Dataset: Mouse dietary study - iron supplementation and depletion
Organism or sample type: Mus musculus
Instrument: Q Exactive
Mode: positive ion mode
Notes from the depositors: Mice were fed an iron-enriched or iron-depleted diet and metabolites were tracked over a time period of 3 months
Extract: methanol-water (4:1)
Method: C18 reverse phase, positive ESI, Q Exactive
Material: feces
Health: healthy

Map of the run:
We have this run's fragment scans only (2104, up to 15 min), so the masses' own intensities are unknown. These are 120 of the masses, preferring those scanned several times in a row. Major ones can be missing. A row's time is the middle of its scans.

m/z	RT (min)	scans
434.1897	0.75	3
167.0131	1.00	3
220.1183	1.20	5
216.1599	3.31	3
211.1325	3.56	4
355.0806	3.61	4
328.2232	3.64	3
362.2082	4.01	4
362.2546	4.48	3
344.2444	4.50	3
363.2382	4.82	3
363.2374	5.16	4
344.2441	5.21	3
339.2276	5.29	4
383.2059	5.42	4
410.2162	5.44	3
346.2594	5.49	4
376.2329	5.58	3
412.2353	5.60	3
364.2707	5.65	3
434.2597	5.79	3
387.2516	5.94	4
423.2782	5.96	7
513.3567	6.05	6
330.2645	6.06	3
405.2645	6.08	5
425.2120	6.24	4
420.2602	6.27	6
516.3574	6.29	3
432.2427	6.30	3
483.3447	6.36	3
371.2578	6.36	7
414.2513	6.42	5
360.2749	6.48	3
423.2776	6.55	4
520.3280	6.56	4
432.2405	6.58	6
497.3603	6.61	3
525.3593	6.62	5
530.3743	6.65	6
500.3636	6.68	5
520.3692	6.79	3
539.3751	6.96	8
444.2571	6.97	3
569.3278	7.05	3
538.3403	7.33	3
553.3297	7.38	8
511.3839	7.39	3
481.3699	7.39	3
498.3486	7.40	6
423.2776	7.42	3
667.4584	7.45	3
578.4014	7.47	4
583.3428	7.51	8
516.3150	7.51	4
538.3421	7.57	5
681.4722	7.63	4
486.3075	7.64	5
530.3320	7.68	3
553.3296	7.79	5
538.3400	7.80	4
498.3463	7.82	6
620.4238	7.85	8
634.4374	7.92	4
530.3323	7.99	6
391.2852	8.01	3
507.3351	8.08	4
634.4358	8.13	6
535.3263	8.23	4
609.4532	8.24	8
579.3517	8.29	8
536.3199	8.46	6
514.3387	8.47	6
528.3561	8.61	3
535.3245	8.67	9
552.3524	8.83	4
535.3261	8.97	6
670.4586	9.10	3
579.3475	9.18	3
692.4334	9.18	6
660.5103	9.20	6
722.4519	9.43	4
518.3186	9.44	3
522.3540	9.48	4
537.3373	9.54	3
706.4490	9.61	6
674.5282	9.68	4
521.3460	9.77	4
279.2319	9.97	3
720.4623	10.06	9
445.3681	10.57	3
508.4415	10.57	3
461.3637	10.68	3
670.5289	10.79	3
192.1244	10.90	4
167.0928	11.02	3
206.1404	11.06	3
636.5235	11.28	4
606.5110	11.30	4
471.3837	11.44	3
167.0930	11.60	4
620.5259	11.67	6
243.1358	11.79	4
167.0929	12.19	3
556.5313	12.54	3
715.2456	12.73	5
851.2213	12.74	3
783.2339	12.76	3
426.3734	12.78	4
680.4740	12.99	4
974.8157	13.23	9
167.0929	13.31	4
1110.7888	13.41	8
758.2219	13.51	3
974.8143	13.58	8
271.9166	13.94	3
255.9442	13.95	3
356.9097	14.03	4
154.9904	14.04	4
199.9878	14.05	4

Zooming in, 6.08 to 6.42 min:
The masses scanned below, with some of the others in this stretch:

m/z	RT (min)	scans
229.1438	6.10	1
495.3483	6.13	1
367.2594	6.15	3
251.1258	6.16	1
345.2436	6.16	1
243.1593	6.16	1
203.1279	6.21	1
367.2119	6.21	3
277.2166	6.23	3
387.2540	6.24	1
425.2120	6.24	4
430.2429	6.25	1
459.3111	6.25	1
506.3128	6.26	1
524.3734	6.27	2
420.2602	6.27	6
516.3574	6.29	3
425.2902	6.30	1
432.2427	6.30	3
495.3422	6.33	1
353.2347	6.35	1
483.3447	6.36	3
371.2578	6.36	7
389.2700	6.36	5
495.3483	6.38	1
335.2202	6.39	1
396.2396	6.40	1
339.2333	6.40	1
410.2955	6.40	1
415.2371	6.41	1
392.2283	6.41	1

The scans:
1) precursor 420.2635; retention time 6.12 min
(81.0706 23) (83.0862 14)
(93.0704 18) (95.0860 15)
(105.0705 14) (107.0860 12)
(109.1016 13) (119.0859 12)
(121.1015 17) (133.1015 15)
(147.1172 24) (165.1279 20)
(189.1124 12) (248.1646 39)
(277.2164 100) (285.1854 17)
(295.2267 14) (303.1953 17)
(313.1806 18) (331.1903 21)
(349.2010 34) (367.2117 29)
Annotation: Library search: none. No formula scored well. Low-mass fragments fit 147.1172 C11H15+, 133.1015 C10H13+, 121.1015 C9H13+, 119.0859 C9H11+, 109.1016 C8H13+, 107.0860 C8H11+, 105.0705 C8H9+, 95.0860 C7H11+, 93.0704 C7H9+, 83.0862 C6H11+, 81.0706 C6H9+.

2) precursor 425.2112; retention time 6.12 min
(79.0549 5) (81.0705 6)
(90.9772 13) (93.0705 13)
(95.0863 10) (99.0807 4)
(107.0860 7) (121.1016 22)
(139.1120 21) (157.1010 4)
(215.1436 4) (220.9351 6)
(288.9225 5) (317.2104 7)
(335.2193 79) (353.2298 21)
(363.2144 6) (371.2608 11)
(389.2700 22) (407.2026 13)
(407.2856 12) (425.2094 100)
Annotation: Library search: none. Ranked ion formulas (unconfirmed): C17H33N2O10+, score 0.17. Precursor loses H2O to 407.2026. Low-mass fragments fit 157.1010 C12H13+, 121.1016 C9H13+, 107.0860 C8H11+, 95.0863 C7H11+, 93.0705 C7H9+, 81.0705 C6H9+, 79.0549 C6H7+.

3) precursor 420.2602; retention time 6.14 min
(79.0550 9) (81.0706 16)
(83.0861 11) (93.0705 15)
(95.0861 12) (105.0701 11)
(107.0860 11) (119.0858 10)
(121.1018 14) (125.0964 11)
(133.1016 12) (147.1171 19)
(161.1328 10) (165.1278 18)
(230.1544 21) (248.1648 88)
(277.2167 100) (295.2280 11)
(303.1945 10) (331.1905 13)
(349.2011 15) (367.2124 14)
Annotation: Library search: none. Ranked ion formulas (unconfirmed): C20H38NO8+, score 0.74. Top candidate: [M+NH4]+ of C20H34O8. If C20H38NO8+: assigned product ions: 367.2124 C20H31O6+, 349.2011 C20H29O5+, 331.1905 C20H27O4+, 295.2280 C18H31O3+, 277.2167 C18H29O2+, 230.1544 C15H20NO+, 165.1278 C11H17O+, 161.1328 C12H17+, 147.1171 C11H15+, 133.1016 C10H13+, 125.0964 C8H13O+, 121.1018 C9H13+, 119.0858 C9H11+, 107.0860 C8H11+, 105.0701 C8H9+, 95.0861 C7H11+, 93.0705 C7H9+, 83.0861 C6H11+, 81.0706 C6H9+, 79.0550 C6H7+.

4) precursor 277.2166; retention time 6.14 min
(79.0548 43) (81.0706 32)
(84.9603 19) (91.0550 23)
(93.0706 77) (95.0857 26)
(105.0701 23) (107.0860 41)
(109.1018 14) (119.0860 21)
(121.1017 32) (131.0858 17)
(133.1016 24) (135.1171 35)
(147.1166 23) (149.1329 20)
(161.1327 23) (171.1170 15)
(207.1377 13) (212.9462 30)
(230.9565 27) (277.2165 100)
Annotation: The ion is C18H29O2+. Estimated probability 1.00.
Assigned peaks: 79.0548: C6H7+ | 81.0706: C6H9+ | 91.0550: C7H7+ | 93.0706: C7H9+ | 95.0857: C7H11+ | 105.0701: C8H9+ | 107.0860: C8H11+ | 109.1018: C8H13+ | 119.0860: C9H11+ | 121.1017: C9H13+ | 131.0858: C10H11+ | 133.1016: C10H13+ | 135.1171: C10H15+ | 147.1166: C11H15+ | 149.1329: C11H17+ | 161.1327: C12H17+ | 207.1377: C13H19O2+ | 277.2165: C18H29O2+ (precursor)

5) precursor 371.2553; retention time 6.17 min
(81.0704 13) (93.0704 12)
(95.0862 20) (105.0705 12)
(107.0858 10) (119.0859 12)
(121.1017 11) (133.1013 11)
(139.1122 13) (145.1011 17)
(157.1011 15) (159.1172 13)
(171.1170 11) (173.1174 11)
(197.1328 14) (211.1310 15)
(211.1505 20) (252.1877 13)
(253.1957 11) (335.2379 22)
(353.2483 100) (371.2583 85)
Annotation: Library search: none. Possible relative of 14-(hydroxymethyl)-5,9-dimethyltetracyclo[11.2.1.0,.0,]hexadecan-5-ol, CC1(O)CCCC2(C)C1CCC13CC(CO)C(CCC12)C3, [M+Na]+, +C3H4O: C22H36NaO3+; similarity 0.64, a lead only. Ranked ion formulas (unconfirmed): C22H36NaO3+, score 0.25. Low-mass fragments fit 171.1170 C13H15+, 159.1172 C12H15+, 157.1011 C12H13+, 145.1011 C11H13+, 139.1122 C9H15O+, 133.1013 C10H13+, 121.1017 C9H13+, 119.0859 C9H11+, 107.0858 C8H11+, 105.0705 C8H9+, 95.0862 C7H11+, 93.0704 C7H9+, 81.0704 C6H9+.

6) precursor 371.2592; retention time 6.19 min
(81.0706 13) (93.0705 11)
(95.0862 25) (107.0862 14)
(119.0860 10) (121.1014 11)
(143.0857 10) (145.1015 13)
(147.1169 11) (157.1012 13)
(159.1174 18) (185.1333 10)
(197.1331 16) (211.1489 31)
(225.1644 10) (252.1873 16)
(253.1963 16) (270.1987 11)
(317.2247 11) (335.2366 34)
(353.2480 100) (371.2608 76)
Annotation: The ion is C24H35O3+. Estimated probability 1.00.
Assigned peaks: 81.0706: C6H9+ | 93.0705: C7H9+ | 95.0862: C7H11+ | 107.0862: C8H11+ | 119.0860: C9H11+ | 121.1014: C9H13+ | 143.0857: C11H11+ | 145.1015: C11H13+ | 147.1169: C11H15+ | 157.1012: C12H13+ | 159.1174: C12H15+ | 185.1333: C14H17+ | 197.1331: C15H17+ | 211.1489: C16H19+ | 225.1644: C17H21+ | 252.1873: C19H24+• | 253.1963: C19H25+ | 270.1987: C19H26O+• | 335.2366: C24H31O+ | 353.2480: C24H33O2+ | 371.2608: C24H35O3+ (precursor)

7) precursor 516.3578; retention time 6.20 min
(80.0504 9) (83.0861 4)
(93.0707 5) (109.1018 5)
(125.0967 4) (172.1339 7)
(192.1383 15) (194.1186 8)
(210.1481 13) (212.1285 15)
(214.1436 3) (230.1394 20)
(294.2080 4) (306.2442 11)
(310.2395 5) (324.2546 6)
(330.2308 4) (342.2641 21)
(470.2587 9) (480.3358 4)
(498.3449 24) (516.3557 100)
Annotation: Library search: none. Ranked ion formulas (unconfirmed): C26H51N3O5P+, score 0.19. Low-mass fragments fit 172.1339 C9H18NO2+, 125.0967 C8H13O+, 109.1018 C8H13+, 93.0707 C7H9+, 83.0861 C6H11+, 80.0504 C5H6N+.

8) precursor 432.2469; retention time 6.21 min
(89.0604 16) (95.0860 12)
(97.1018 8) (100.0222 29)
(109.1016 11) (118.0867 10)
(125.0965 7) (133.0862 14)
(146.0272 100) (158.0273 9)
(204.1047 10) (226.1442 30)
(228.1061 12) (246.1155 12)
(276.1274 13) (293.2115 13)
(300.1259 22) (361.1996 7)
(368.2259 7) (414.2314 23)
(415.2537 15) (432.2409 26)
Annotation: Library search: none. No formula scored well. Low-mass fragments fit 118.0867 C5H12NO2+, 109.1016 C8H13+, 97.1018 C7H13+, 95.0860 C7H11+, 89.0604 C4H9O2+. Possible markers: 89.0604 (polyethylene glycol unit).

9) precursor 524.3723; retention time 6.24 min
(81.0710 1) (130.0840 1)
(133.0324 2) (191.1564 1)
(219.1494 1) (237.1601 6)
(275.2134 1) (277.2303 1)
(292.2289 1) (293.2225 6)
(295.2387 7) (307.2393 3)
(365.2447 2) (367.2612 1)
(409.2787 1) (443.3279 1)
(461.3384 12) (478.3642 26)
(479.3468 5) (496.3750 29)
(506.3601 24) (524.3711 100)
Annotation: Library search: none. Ranked ion formulas (unconfirmed): C28H50N3O6+, score 0.23.

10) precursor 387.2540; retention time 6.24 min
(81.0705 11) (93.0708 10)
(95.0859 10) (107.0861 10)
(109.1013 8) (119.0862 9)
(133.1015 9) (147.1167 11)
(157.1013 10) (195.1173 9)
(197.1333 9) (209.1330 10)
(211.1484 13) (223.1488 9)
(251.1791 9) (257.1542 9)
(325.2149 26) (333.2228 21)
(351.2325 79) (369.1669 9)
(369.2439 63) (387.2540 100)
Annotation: The ion is C24H35O4+. Estimated probability 0.99. Likely class: Steroids and steroid derivatives.
Assigned peaks: 81.0705: C6H9+ | 93.0708: C7H9+ | 95.0859: C7H11+ | 107.0861: C8H11+ | 109.1013: C8H13+ | 119.0862: C9H11+ | 133.1015: C10H13+ | 147.1167: C11H15+ | 157.1013: C12H13+ | 195.1173: C15H15+ | 197.1333: C15H17+ | 209.1330: C16H17+ | 211.1484: C16H19+ | 223.1488: C17H19+ | 251.1791: C19H23+ | 257.1542: C17H21O2+ | 333.2228: C24H29O+ | 351.2325: C24H31O2+ | 369.2439: C24H33O3+ | 387.2540: C24H35O4+ (precursor)

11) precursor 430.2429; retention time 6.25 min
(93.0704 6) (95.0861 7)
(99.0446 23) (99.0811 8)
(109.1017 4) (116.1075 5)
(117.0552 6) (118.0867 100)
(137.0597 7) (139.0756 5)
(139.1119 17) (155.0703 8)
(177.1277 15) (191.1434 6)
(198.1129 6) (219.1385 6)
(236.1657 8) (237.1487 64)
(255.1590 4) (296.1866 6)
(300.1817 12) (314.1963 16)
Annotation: Tentative composition C21H36NO8+. A better scan would help confirm this. Estimated probability 0.56.
Assigned peaks: 93.0704: C7H9+ | 95.0861: C7H11+ | 99.0446: C5H7O2+ | 99.0811: C6H11O+ | 109.1017: C8H13+ | 116.1075: C6H14NO+ | 117.0552: C5H9O3+ | 118.0867: C5H12NO2+ | 137.0597: C8H9O2+ | 139.0756: C8H11O2+ | 139.1119: C9H15O+ | 155.0703: C8H11O3+ | 177.1277: C12H17O+ | 191.1434: C13H19O+ | 198.1129: C10H16NO3+ | 219.1385: C14H19O2+ | 236.1657: C14H22NO2+ | 237.1487: C14H21O3+ | 255.1590: C14H23O4+ | 296.1866: C16H26NO4+ | 300.1817: C15H26NO5+ | 314.1963: C16H28NO5+

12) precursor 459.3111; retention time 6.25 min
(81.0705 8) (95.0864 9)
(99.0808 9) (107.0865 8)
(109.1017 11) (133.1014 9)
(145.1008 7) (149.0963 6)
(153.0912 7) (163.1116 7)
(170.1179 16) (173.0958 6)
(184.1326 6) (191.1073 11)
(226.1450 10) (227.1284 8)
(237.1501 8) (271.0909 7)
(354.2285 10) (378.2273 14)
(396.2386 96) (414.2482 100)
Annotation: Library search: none. No formula scored well. Low-mass fragments fit 133.1014 C10H13+, 109.1017 C8H13+, 107.0865 C8H11+, 99.0808 C6H11O+, 95.0864 C7H11+, 81.0705 C6H9+.

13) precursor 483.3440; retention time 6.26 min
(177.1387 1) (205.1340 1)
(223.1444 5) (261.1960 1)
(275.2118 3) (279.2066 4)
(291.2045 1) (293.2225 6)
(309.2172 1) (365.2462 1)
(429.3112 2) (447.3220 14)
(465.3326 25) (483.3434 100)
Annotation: Tentative composition C26H47N2O6+. Estimated probability 0.59.
Assigned peaks: 177.1387: C11H17N2+ | 205.1340: C12H17N2O+ | 223.1444: C12H19N2O2+ | 261.1960: C16H25N2O+ | 275.2118: C17H27N2O+ | 279.2066: C16H27N2O2+ | 293.2225: C17H29N2O2+ | 309.2172: C17H29N2O3+ | 429.3112: C26H41N2O3+ | 447.3220: C26H43N2O4+ | 465.3326: C26H45N2O5+ | 483.3434: C26H47N2O6+ (precursor)

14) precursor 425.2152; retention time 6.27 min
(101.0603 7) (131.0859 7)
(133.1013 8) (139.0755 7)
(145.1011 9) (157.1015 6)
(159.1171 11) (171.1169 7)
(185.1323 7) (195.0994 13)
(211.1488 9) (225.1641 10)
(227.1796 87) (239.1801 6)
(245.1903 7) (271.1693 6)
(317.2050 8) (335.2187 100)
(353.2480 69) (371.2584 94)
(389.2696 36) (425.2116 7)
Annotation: Tentative composition C20H34NaO8+.

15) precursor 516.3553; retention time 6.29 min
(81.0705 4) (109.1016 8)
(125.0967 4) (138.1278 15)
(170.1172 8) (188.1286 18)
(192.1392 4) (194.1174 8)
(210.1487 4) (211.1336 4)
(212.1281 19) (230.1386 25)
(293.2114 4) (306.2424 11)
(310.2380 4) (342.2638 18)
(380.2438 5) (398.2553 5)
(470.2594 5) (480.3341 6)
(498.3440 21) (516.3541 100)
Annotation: Tentative composition C27H50NO8+. A better scan would help confirm this. Estimated probability 0.81.
Assigned peaks: 81.0705: C6H9+ | 109.1016: C8H13+ | 125.0967: C8H13O+ | 138.1278: C9H16N+ | 188.1286: C9H18NO3+ | 192.1392: C12H18NO+ | 194.1174: C11H16NO2+ | 210.1487: C12H20NO2+ | 211.1336: C12H19O3+ | 212.1281: C11H18NO3+ | 230.1386: C11H20NO4+ | 293.2114: C18H29O3+ | 306.2424: C19H32NO2+ | 310.2380: C18H32NO3+ | 342.2638: C19H36NO4+ | 398.2553: C21H36NO6+ | 480.3341: C27H46NO6+ | 498.3440: C27H48NO7+ | 516.3541: C27H50NO8+ (precursor)

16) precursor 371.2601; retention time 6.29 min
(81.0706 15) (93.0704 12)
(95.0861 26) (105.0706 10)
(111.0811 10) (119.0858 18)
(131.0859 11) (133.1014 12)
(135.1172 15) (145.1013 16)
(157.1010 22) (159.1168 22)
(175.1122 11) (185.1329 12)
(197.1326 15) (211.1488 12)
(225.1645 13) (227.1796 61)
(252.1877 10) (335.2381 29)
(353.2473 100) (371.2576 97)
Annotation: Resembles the [M+H-2H2O]+ spectrum of Muricholic acid (CC(CCC(=O)O)C1CCC2C3C(O)C(O)C4CC(O)CCC4(C)C3CCC12C, m/z 373.2737); the precursor differs by -H2. Ion formula C24H35O3+. The link is tentative.
Assigned peaks: 81.0706: C6H9+ | 93.0704: C7H9+ | 95.0861: C7H11+ | 105.0706: C8H9+ | 119.0858: C9H11+ | 131.0859: C10H11+ | 133.1014: C10H13+ | 135.1172: C10H15+ | 145.1013: C11H13+ | 157.1010: C12H13+ | 159.1168: C12H15+ | 175.1122: C12H15O+ | 185.1329: C14H17+ | 197.1326: C15H17+ | 211.1488: C16H19+ | 225.1645: C17H21+ | 227.1796: C17H23+ | 252.1877: C19H24+• | 335.2381: C24H31O+ | 353.2473: C24H33O2+ | 371.2576: C24H35O3+ (precursor)

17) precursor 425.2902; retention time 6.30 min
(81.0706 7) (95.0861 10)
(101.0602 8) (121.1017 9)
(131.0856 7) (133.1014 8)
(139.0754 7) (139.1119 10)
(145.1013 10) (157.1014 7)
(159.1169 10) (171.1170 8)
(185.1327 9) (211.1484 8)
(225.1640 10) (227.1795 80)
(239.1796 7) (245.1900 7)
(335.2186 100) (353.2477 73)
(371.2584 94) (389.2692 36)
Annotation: C24H41O6+; most likely C24H40O6 as [M+H]+. No structure assigned. Estimated probability 0.94. Likely class: Steroids and steroid derivatives.
Assigned peaks: 81.0706: C6H9+ | 95.0861: C7H11+ | 101.0602: C5H9O2+ | 121.1017: C9H13+ | 131.0856: C10H11+ | 133.1014: C10H13+ | 139.0754: C8H11O2+ | 139.1119: C9H15O+ | 145.1013: C11H13+ | 157.1014: C12H13+ | 159.1169: C12H15+ | 171.1170: C13H15+ | 185.1327: C14H17+ | 211.1484: C16H19+ | 225.1640: C17H21+ | 227.1795: C17H23+ | 245.1900: C17H25O+ | 353.2477: C24H33O2+ | 371.2584: C24H35O3+ | 389.2692: C24H37O4+
Candidates for C24H40O6 [M+H]+, with the chance of each: CC(CCC(=O)O)C1CCC2C3C(O)C(O)C4CC(O)CCC4(C)C3CC(O)C12C 0.17 | CC(CCC(=O)O)C1(O)CCC2C3C(O)CC4CC(O)CCC4(C)C3CC(O)C21C 0.12 | CC(CCC(=O)O)C1C(O)CC2C3C(O)CC4CC(O)CCC4(C)C3CC(O)C21C 0.08 | 1beta-Hydroxycholic acid, CC(CCC(=O)O)C1CCC2C3C(O)CC4CC(O)CC(O)C4(C)C3CC(O)C12C 0.08 | something else 0.55

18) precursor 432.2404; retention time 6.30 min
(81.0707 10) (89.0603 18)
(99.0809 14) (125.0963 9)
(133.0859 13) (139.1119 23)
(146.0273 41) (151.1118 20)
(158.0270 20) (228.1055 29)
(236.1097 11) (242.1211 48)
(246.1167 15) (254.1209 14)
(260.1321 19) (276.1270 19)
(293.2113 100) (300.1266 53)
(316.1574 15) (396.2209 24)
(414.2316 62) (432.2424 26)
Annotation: C21H38NO6S+; most likely C21H37NO6S as [M+H]+. No structure assigned. Estimated probability 0.91.
Assigned peaks: 81.0707: C6H9+ | 99.0809: C6H11O+ | 125.0963: C8H13O+ | 139.1119: C9H15O+ | 146.0273: C5H8NO2S+ | 151.1118: C10H15O+ | 158.0270: C6H8NO2S+ | 228.1055: C11H18NO2S+ | 242.1211: C12H20NO2S+ | 246.1167: C11H20NO3S+ | 254.1209: C13H20NO2S+ | 260.1321: C12H22NO3S+ | 276.1270: C12H22NO4S+ | 293.2113: C18H29O3+ | 300.1266: C14H22NO4S+ | 316.1574: C15H26NO4S+ | 396.2209: C21H34NO4S+ | 414.2316: C21H36NO5S+ | 432.2424: C21H38NO6S+ (precursor)

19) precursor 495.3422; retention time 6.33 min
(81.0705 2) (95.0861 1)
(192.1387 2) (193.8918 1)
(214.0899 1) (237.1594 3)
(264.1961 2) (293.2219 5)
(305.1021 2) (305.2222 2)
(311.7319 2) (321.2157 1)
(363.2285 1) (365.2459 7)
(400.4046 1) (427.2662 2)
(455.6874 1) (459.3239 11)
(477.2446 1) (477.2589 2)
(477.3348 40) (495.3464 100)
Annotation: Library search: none. Ranked ion formulas (unconfirmed): C27H47N2O6+, score 0.79. Top candidate: [M+H]+ of C27H46N2O6. If C27H47N2O6+: assigned product ions: 477.3348 C27H45N2O5+, 459.3239 C27H43N2O4+, 365.2459 C20H33N2O4+, 305.2222 C18H29N2O2+, 293.2219 C17H29N2O2+, 237.1594 C13H21N2O2+, 81.0705 C6H9+. Precursor loses 2 H2O to 459.3239.

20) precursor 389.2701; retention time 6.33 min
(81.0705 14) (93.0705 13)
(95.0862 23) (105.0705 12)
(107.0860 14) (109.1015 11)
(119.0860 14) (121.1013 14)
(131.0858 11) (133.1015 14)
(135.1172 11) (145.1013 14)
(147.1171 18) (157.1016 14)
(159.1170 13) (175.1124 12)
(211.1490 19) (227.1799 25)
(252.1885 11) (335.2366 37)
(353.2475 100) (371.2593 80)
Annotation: The ion is C24H37O4+. Estimated probability 1.00. Likely class: Steroids and steroid derivatives.
Assigned peaks: 81.0705: C6H9+ | 93.0705: C7H9+ | 95.0862: C7H11+ | 105.0705: C8H9+ | 107.0860: C8H11+ | 109.1015: C8H13+ | 119.0860: C9H11+ | 121.1013: C9H13+ | 131.0858: C10H11+ | 133.1015: C10H13+ | 135.1172: C10H15+ | 145.1013: C11H13+ | 147.1171: C11H15+ | 157.1016: C12H13+ | 159.1170: C12H15+ | 175.1124: C12H15O+ | 211.1490: C16H19+ | 227.1799: C17H23+ | 252.1885: C19H24+• | 335.2366: C24H31O+ | 353.2475: C24H33O2+ | 371.2593: C24H35O3+

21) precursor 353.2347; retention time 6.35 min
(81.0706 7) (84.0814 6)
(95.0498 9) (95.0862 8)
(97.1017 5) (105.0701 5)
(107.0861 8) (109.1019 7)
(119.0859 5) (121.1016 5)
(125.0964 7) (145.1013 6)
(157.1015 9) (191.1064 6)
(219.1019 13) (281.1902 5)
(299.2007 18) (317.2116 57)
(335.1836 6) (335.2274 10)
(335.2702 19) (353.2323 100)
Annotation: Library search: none. No formula scored well. Low-mass fragments fit 145.1013 C11H13+, 121.1016 C9H13+, 119.0859 C9H11+, 109.1019 C8H13+, 107.0861 C8H11+, 105.0701 C8H9+, 97.1017 C7H13+, 95.0862 C7H11+, 95.0498 C6H7O+, 84.0814 C5H10N+, 81.0706 C6H9+.

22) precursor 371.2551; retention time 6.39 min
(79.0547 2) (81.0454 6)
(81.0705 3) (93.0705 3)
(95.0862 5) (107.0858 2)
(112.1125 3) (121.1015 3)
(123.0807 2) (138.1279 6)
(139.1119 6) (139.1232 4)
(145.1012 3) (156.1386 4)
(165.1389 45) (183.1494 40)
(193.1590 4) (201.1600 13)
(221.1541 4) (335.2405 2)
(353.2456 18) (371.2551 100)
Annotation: Precursor ion composition C19H35N2O5+; no structure assigned.
Assigned peaks: 79.0547: C6H7+ | 81.0454: C4H5N2+ | 81.0705: C6H9+ | 93.0705: C7H9+ | 95.0862: C7H11+ | 107.0858: C8H11+ | 112.1125: C7H14N+ | 121.1015: C9H13+ | 123.0807: C8H11O+ | 138.1279: C9H16N+ | 139.1119: C9H15O+ | 139.1232: C8H15N2+ | 145.1012: C11H13+ | 156.1386: C9H18NO+ | 165.1389: C10H17N2+ | 183.1494: C10H19N2O+ | 193.1590: C13H21O+ | 201.1600: C10H21N2O2+ | 221.1541: C14H21O2+ | 353.2456: C19H33N2O4+ | 371.2551: C19H35N2O5+ (precursor)

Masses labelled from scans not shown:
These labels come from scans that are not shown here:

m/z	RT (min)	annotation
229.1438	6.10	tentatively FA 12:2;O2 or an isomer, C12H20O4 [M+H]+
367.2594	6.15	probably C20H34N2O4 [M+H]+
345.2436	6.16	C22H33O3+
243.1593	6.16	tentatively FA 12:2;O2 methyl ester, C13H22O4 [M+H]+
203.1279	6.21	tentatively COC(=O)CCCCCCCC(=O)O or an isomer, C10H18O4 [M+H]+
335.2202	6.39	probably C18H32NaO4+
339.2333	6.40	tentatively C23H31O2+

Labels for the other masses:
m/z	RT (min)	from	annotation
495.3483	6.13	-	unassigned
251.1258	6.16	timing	probably [M+Na]+ of the molecule that gives 229.1438 (tentatively FA 12:2;O2 or an isomer)
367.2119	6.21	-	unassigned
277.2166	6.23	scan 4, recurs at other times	C18H29O2+ (perhaps background, or a peak's tail)
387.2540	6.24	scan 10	C24H35O4+
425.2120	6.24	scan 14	tentatively C20H34NaO8+
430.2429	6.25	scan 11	tentatively C21H36NO8+
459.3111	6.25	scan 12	unassigned
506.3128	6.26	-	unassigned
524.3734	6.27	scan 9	unassigned
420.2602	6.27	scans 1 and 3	unassigned
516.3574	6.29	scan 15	tentatively C27H50NO8+
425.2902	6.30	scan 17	probably C24H40O6 [M+H]+
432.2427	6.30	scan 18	probably C21H37NO6S [M+H]+
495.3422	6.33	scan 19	unassigned
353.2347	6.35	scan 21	unassigned
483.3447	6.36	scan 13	tentatively C26H47N2O6+
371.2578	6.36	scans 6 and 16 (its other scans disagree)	C24H35O3+
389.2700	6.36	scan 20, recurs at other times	C24H37O4+ (perhaps background, or a peak's tail)
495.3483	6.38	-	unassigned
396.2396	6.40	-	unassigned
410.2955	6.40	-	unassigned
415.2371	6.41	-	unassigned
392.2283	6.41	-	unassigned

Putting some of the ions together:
- At 6.10 min, 2 masses probably come from one molecule, tentatively FA 12:2;O2 or an isomer (C12H20O4): 229.1438 [M+H]+ and 251.1258 [M+Na]+.